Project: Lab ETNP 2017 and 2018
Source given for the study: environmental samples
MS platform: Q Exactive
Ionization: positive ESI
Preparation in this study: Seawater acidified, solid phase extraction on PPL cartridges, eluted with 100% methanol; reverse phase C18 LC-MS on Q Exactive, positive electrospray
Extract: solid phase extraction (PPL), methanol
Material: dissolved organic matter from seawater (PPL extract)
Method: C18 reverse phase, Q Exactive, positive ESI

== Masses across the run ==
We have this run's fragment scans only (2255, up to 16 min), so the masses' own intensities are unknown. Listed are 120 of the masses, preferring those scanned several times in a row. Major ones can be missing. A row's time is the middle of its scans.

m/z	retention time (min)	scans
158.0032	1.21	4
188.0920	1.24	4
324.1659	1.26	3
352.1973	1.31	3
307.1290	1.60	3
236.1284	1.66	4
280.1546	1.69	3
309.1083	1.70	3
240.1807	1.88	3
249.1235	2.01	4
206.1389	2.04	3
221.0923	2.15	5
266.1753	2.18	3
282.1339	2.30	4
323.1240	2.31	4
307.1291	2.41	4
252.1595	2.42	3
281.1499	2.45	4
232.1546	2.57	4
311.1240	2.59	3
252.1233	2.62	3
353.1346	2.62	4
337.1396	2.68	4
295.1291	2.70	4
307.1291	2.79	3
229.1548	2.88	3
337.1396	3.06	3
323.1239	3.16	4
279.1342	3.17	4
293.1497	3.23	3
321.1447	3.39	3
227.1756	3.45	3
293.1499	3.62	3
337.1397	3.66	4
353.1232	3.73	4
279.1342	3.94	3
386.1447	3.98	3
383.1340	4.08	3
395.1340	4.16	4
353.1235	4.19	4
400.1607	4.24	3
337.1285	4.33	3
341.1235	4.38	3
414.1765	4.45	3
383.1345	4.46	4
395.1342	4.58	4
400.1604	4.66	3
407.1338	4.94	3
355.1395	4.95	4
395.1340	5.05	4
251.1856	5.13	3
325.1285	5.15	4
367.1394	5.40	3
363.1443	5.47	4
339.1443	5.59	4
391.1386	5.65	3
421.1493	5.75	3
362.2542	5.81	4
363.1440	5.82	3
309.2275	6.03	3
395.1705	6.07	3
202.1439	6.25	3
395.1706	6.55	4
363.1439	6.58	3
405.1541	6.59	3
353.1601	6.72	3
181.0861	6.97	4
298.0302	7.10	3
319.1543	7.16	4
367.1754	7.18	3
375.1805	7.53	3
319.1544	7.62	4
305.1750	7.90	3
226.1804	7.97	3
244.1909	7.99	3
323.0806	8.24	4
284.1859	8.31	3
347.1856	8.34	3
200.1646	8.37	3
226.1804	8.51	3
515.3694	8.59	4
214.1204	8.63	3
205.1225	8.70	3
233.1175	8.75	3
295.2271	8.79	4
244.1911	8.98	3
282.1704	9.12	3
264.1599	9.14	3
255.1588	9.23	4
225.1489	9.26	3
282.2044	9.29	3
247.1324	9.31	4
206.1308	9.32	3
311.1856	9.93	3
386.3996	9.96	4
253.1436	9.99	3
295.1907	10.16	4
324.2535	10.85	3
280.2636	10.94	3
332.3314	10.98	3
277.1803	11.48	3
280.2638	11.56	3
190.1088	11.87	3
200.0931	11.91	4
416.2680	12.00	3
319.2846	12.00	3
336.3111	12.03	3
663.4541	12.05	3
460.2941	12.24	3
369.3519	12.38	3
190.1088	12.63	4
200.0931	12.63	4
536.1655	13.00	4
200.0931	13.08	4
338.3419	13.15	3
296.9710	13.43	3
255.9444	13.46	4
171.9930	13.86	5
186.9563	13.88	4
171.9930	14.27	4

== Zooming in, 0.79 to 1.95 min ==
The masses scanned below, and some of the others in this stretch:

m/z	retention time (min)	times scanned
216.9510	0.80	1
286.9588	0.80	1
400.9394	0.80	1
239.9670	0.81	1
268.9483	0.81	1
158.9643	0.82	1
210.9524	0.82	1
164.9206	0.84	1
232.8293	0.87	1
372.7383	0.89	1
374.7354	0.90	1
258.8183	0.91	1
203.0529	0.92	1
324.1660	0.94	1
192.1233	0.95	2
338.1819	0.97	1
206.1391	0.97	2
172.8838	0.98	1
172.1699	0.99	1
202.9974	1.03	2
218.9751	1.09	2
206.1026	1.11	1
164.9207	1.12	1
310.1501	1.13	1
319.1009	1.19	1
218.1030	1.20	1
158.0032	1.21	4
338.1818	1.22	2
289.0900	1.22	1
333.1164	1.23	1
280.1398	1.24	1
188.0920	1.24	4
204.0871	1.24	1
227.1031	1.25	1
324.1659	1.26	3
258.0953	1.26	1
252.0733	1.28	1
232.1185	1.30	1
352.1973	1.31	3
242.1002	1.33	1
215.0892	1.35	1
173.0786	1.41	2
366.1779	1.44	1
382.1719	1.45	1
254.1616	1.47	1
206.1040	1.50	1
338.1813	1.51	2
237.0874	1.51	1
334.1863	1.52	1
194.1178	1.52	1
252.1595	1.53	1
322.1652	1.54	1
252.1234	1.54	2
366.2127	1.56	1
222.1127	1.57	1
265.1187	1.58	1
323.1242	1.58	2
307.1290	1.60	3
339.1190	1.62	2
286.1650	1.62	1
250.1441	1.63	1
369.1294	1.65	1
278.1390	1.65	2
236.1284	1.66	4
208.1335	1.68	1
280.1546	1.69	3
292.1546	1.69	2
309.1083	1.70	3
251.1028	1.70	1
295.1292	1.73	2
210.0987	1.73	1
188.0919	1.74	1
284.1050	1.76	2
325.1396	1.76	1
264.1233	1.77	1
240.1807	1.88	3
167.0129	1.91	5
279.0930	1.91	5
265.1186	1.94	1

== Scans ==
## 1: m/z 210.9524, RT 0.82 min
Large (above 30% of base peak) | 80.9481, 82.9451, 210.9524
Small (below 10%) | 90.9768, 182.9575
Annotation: Reads as inorganic or metal-containing ion.

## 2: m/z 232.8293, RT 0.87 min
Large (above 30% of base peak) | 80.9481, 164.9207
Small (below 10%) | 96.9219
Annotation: Reads as inorganic or metal-containing ion.

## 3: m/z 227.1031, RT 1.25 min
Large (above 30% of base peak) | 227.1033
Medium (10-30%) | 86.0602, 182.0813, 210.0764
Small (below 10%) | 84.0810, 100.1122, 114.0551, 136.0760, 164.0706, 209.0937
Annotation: Composition C10H15N2O4+; not identified further. Likely class: Carboxylic acids and derivatives.

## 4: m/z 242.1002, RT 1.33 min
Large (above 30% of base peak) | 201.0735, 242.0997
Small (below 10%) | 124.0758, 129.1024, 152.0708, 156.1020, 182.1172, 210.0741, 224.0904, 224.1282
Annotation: Precursor loses H2O to 224.0904, CH4O to 210.0741. Tentative composition C9H17NNaO5+. A better scan would help confirm this.

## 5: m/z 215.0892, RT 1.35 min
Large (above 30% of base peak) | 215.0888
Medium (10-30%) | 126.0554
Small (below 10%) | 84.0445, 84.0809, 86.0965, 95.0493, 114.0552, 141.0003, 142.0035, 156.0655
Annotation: Low-mass fragments fit 156.0655 C7H10NO3+, 84.0809 C5H10N+, 84.0445 C4H6NO+. Often a marker: 84.0809 (lysine or pipecolate immonium), 84.0445 (glutamate or glutamine fragment); isomers are possible.

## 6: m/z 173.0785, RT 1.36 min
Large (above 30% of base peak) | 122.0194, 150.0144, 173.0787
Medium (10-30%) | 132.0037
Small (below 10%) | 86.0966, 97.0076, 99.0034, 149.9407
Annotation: Tentative composition C6H14NaO4+. Some main peaks are unassigned, so the spectrum may be mixed.

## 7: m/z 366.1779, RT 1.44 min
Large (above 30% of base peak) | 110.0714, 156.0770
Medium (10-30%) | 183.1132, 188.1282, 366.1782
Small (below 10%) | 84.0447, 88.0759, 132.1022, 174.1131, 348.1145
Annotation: Assigned product ions: 183.1132 C9H15N2O2+, 156.0770 C6H10N3O2+, 110.0714 C5H8N3+. Tentative composition C16H24N5O5+.

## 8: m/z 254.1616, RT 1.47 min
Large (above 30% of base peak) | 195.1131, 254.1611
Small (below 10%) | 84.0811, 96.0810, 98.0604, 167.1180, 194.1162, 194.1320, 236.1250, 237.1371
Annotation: [M+H]+ of C11H19N5O2; a weak lead is Verpacamide A, NC(N)=NCCCC1NC(=O)C2CCCN2C1=O or something close to it. Likely class: Carboxylic acids and derivatives.

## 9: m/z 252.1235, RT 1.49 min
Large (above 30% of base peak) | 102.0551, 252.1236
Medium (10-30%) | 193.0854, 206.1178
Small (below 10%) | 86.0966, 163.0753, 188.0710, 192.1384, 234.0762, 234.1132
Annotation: Precursor loses H2O to 234.1132, CH2O2 to 206.1178. Likely formula C13H17NO4 ([M+H]+, ion C13H18NO4+).

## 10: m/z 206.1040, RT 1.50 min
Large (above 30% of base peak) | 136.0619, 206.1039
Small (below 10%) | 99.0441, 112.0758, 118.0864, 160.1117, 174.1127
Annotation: Tentative composition C9H12N5O+. This ion alone may not settle the call.

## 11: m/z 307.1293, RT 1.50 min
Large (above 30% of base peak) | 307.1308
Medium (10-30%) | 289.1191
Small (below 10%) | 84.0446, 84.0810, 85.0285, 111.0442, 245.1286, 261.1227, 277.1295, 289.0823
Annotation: Assigned ions: 289.1191 C15H17N2O4+, 85.0285 C4H5O2+. Composition C15H19N2O5+; not identified further.

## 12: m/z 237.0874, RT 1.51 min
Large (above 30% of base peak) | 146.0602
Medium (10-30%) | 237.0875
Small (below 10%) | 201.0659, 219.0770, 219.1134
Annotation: Composition C11H13N2O4+; not identified further.

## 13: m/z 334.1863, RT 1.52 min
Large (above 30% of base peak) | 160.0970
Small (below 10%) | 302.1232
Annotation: Composition C15H28NO7+; not identified further. This ion alone may not settle the call.

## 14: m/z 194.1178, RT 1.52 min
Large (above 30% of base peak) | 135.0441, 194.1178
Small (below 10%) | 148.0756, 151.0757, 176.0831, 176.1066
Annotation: Composition C11H16NO2+; not identified further.

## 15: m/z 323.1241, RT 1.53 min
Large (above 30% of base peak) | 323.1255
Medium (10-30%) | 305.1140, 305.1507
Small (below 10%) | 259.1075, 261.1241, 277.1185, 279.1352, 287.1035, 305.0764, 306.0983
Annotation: Composition C15H19N2O6+; not identified further.

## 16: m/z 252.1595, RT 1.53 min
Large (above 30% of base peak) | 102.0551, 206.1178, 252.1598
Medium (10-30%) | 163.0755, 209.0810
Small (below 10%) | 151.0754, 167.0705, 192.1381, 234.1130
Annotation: Composition C14H22NO3+; not identified further.
Structure candidates for C14H21NO3 [M+H]+, most likely first: COc1cc(CCNC(C)CC(C)=O)ccc1O: 0.10; none of these: 0.90

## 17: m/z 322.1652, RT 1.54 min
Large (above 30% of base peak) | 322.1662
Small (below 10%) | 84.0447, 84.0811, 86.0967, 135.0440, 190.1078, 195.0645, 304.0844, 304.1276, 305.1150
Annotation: Composition C17H24NO5+; not identified further. A better scan would help confirm this.

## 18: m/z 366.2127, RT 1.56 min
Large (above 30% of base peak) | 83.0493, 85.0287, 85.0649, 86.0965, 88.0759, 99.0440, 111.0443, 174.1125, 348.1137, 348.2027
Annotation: Precursor loses H2O to 348.2027. Assigned ions: 348.2027 C16H30NO7+, 174.1125 C8H16NO3+, 85.0287 C4H5O2+, 83.0493 C5H7O+. Likely formula C16H31NO8 ([M+H]+, ion C16H32NO8+).

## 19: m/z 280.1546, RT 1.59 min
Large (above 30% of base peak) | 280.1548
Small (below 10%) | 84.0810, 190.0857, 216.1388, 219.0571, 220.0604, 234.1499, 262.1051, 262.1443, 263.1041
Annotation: Precursor loses H2O to 262.1443, CH2O2 to 234.1499, CH2O2 + H2O to 216.1388. Tentative composition C15H22NO4+.

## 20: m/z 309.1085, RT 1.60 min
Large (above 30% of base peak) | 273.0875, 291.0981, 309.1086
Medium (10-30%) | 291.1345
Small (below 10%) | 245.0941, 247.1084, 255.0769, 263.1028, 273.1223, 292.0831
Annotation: Precursor loses H2O to 291.0981, 2 H2O to 273.0875, 3 H2O to 255.0769. Likely formula C14H16N2O6 ([M+H]+, ion C14H17N2O6+).

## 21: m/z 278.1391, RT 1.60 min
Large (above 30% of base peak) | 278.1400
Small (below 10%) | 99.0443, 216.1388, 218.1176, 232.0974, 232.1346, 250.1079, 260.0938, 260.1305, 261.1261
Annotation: Precursor loses C2H4 to 250.1079, CH2O2 to 232.1346, C2H6O to 232.0974, C2H4O2 to 218.1176. Composition C15H20NO4+; not identified further.

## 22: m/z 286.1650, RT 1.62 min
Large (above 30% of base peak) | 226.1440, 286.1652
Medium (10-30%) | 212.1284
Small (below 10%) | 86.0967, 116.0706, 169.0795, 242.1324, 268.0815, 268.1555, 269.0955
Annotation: Precursor loses C2H4O2 to 226.1440. Tentative composition C14H24NO5+.

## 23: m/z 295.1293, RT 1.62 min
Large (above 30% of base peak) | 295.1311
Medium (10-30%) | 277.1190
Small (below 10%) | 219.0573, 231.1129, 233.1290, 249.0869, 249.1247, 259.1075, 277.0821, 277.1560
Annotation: Precursor loses H2O to 277.1190, 2 H2O to 259.1075, CH2O2 to 249.1247, CH2O2 + H2O to 231.1129.

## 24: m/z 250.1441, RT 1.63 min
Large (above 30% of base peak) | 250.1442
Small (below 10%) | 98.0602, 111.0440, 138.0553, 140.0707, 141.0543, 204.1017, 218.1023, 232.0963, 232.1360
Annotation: Precursor loses C2H6O to 204.1017. Composition C14H20NO3+; not identified further.

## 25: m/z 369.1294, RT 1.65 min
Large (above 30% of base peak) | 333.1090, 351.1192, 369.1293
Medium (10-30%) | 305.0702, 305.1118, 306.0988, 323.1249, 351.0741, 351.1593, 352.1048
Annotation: Precursor loses H2O to 351.1192, 2 H2O to 333.1090, CH2O2 to 323.1249. Composition C16H21N2O8+; not identified further. A better scan would help confirm this.

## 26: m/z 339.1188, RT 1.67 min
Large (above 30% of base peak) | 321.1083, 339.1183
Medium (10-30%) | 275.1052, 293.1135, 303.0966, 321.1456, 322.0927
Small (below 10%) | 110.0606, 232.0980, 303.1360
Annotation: Precursor loses NH3 to 322.0927, H2O to 321.1083, CH2O2 to 293.1135. Likely formula C15H18N2O7 ([M+H]+, ion C15H19N2O7+).

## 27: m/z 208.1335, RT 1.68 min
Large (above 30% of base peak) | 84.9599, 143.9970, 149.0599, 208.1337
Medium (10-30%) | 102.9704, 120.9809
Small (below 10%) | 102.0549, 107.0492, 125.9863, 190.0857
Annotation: Precursor loses C3H9N to 149.0599. Composition C12H18NO2+; not identified further. A better scan would help confirm this.

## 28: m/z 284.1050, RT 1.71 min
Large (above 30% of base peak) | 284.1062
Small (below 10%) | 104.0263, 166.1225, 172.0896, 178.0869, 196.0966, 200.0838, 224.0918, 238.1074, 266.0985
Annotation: Probably not a sample metabolite as such: calcium adduct ion, CaC11H20N2O4+.

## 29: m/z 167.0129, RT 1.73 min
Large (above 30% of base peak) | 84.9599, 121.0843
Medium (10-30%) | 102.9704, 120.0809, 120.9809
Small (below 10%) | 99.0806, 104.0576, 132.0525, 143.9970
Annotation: Reads as inorganic or metal-containing ion. A better scan would help confirm this.

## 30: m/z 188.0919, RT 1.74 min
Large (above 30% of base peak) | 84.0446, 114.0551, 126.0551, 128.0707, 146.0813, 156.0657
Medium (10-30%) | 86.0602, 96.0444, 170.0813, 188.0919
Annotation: Fragment formulas: 128.0707 C6H10NO2+, 126.0551 C6H8NO2+, 84.0446 C4H6NO+. Composition C8H14NO4+; not identified further. Likely class: Organooxygen compounds.

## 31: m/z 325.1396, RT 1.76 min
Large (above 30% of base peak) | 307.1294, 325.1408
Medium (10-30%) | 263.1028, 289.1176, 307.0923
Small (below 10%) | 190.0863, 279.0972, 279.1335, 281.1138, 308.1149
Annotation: Composition C15H21N2O6+; not identified further.

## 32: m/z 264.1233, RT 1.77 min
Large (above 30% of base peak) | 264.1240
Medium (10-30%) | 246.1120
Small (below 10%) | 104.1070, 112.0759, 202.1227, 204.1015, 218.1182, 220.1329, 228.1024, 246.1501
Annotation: Composition C14H18NO4+; not identified further.

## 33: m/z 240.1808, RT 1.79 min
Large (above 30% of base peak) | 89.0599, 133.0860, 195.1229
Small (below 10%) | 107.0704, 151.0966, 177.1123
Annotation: Precursor loses C2H7N to 195.1229. Fragment formulas: 195.1229 C8H19O5+, 107.0704 C4H11O3+, 89.0599 C4H9O2+. [M+NH4]+ of C10H22O5, probably 3,6,9,12-Tetraoxatetradecan-1-ol, CCOCCOCCOCCOCCO. Likely class: Organooxygen compounds.
Structure candidates for C10H22O5 [M+NH4]+, most likely first: 3,6,9,12-Tetraoxatetradecan-1-ol, CCOCCOCCOCCOCCO: 0.73; none of these: 0.27

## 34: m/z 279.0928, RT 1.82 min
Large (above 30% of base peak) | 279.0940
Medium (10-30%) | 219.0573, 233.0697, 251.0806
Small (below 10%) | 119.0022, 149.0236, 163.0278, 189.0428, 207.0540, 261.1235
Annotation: Tentative composition C18H16OP+.

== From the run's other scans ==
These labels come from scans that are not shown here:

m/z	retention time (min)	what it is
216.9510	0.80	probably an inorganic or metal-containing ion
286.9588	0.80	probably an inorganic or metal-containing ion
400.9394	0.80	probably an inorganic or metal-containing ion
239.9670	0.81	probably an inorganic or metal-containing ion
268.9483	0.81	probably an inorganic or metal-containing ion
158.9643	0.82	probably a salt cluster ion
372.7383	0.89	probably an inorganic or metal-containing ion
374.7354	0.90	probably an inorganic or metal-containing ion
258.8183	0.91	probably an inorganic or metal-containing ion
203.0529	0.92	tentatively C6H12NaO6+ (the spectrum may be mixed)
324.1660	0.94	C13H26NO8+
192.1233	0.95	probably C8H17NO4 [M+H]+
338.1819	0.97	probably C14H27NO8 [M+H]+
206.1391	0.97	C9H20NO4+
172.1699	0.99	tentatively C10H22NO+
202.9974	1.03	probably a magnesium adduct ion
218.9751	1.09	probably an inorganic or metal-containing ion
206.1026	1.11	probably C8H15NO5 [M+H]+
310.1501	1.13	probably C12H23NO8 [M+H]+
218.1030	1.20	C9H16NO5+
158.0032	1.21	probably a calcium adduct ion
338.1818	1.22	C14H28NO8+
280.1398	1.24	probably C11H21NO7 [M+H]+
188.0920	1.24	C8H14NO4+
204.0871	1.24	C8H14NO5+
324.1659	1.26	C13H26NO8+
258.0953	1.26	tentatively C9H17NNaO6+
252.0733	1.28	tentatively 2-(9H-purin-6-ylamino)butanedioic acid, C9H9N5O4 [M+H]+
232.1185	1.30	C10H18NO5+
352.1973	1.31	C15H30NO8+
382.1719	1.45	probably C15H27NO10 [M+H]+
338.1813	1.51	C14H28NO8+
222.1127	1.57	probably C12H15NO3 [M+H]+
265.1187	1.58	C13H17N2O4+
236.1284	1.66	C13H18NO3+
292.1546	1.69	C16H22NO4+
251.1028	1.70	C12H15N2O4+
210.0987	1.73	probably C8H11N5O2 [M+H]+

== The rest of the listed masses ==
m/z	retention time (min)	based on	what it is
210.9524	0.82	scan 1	probably an inorganic or metal-containing ion
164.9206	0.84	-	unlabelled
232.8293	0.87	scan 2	probably an inorganic or metal-containing ion
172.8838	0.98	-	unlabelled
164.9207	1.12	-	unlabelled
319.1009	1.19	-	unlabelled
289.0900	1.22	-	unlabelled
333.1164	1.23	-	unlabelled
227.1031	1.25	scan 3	C10H15N2O4+
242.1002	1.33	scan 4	tentatively C9H17NNaO5+
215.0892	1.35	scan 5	unlabelled
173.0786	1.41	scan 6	tentatively C6H14NaO4+ (the spectrum may be mixed)
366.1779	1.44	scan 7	tentatively C16H24N5O5+
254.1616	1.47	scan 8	tentatively Verpacamide A or an isomer, C11H19N5O2 [M+H]+
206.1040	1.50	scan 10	tentatively C9H12N5O+
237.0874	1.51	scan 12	C11H13N2O4+
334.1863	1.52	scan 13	probably C15H28NO7+
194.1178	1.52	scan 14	C11H16NO2+
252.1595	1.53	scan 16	C14H22NO3+
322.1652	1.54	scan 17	probably C17H24NO5+
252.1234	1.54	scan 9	probably C13H17NO4 [M+H]+
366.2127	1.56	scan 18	probably C16H31NO8 [M+H]+
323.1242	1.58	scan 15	C15H19N2O6+
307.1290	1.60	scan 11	C15H19N2O5+
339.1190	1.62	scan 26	probably C15H18N2O7 [M+H]+
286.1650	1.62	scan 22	tentatively C14H24NO5+
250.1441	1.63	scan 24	C14H20NO3+
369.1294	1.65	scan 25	probably C16H21N2O8+
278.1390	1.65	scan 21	C15H20NO4+
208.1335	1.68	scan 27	probably C12H18NO2+
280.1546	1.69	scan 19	tentatively C15H22NO4+
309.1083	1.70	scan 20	probably C14H16N2O6 [M+H]+
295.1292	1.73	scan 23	unlabelled
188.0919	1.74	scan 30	C8H14NO4+
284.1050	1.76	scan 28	probably a calcium adduct ion
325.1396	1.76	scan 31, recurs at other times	C15H21N2O6+ (perhaps background, or a peak's tail)
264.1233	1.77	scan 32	C14H18NO4+
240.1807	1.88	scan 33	likely 3,6,9,12-Tetraoxatetradecan-1-ol, C10H22O5 [M+NH4]+, usually a lab contaminant
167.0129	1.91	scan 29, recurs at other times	probably an inorganic or metal-containing ion (perhaps background, or a peak's tail)
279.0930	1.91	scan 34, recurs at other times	tentatively C18H16OP+ (perhaps background, or a peak's tail)
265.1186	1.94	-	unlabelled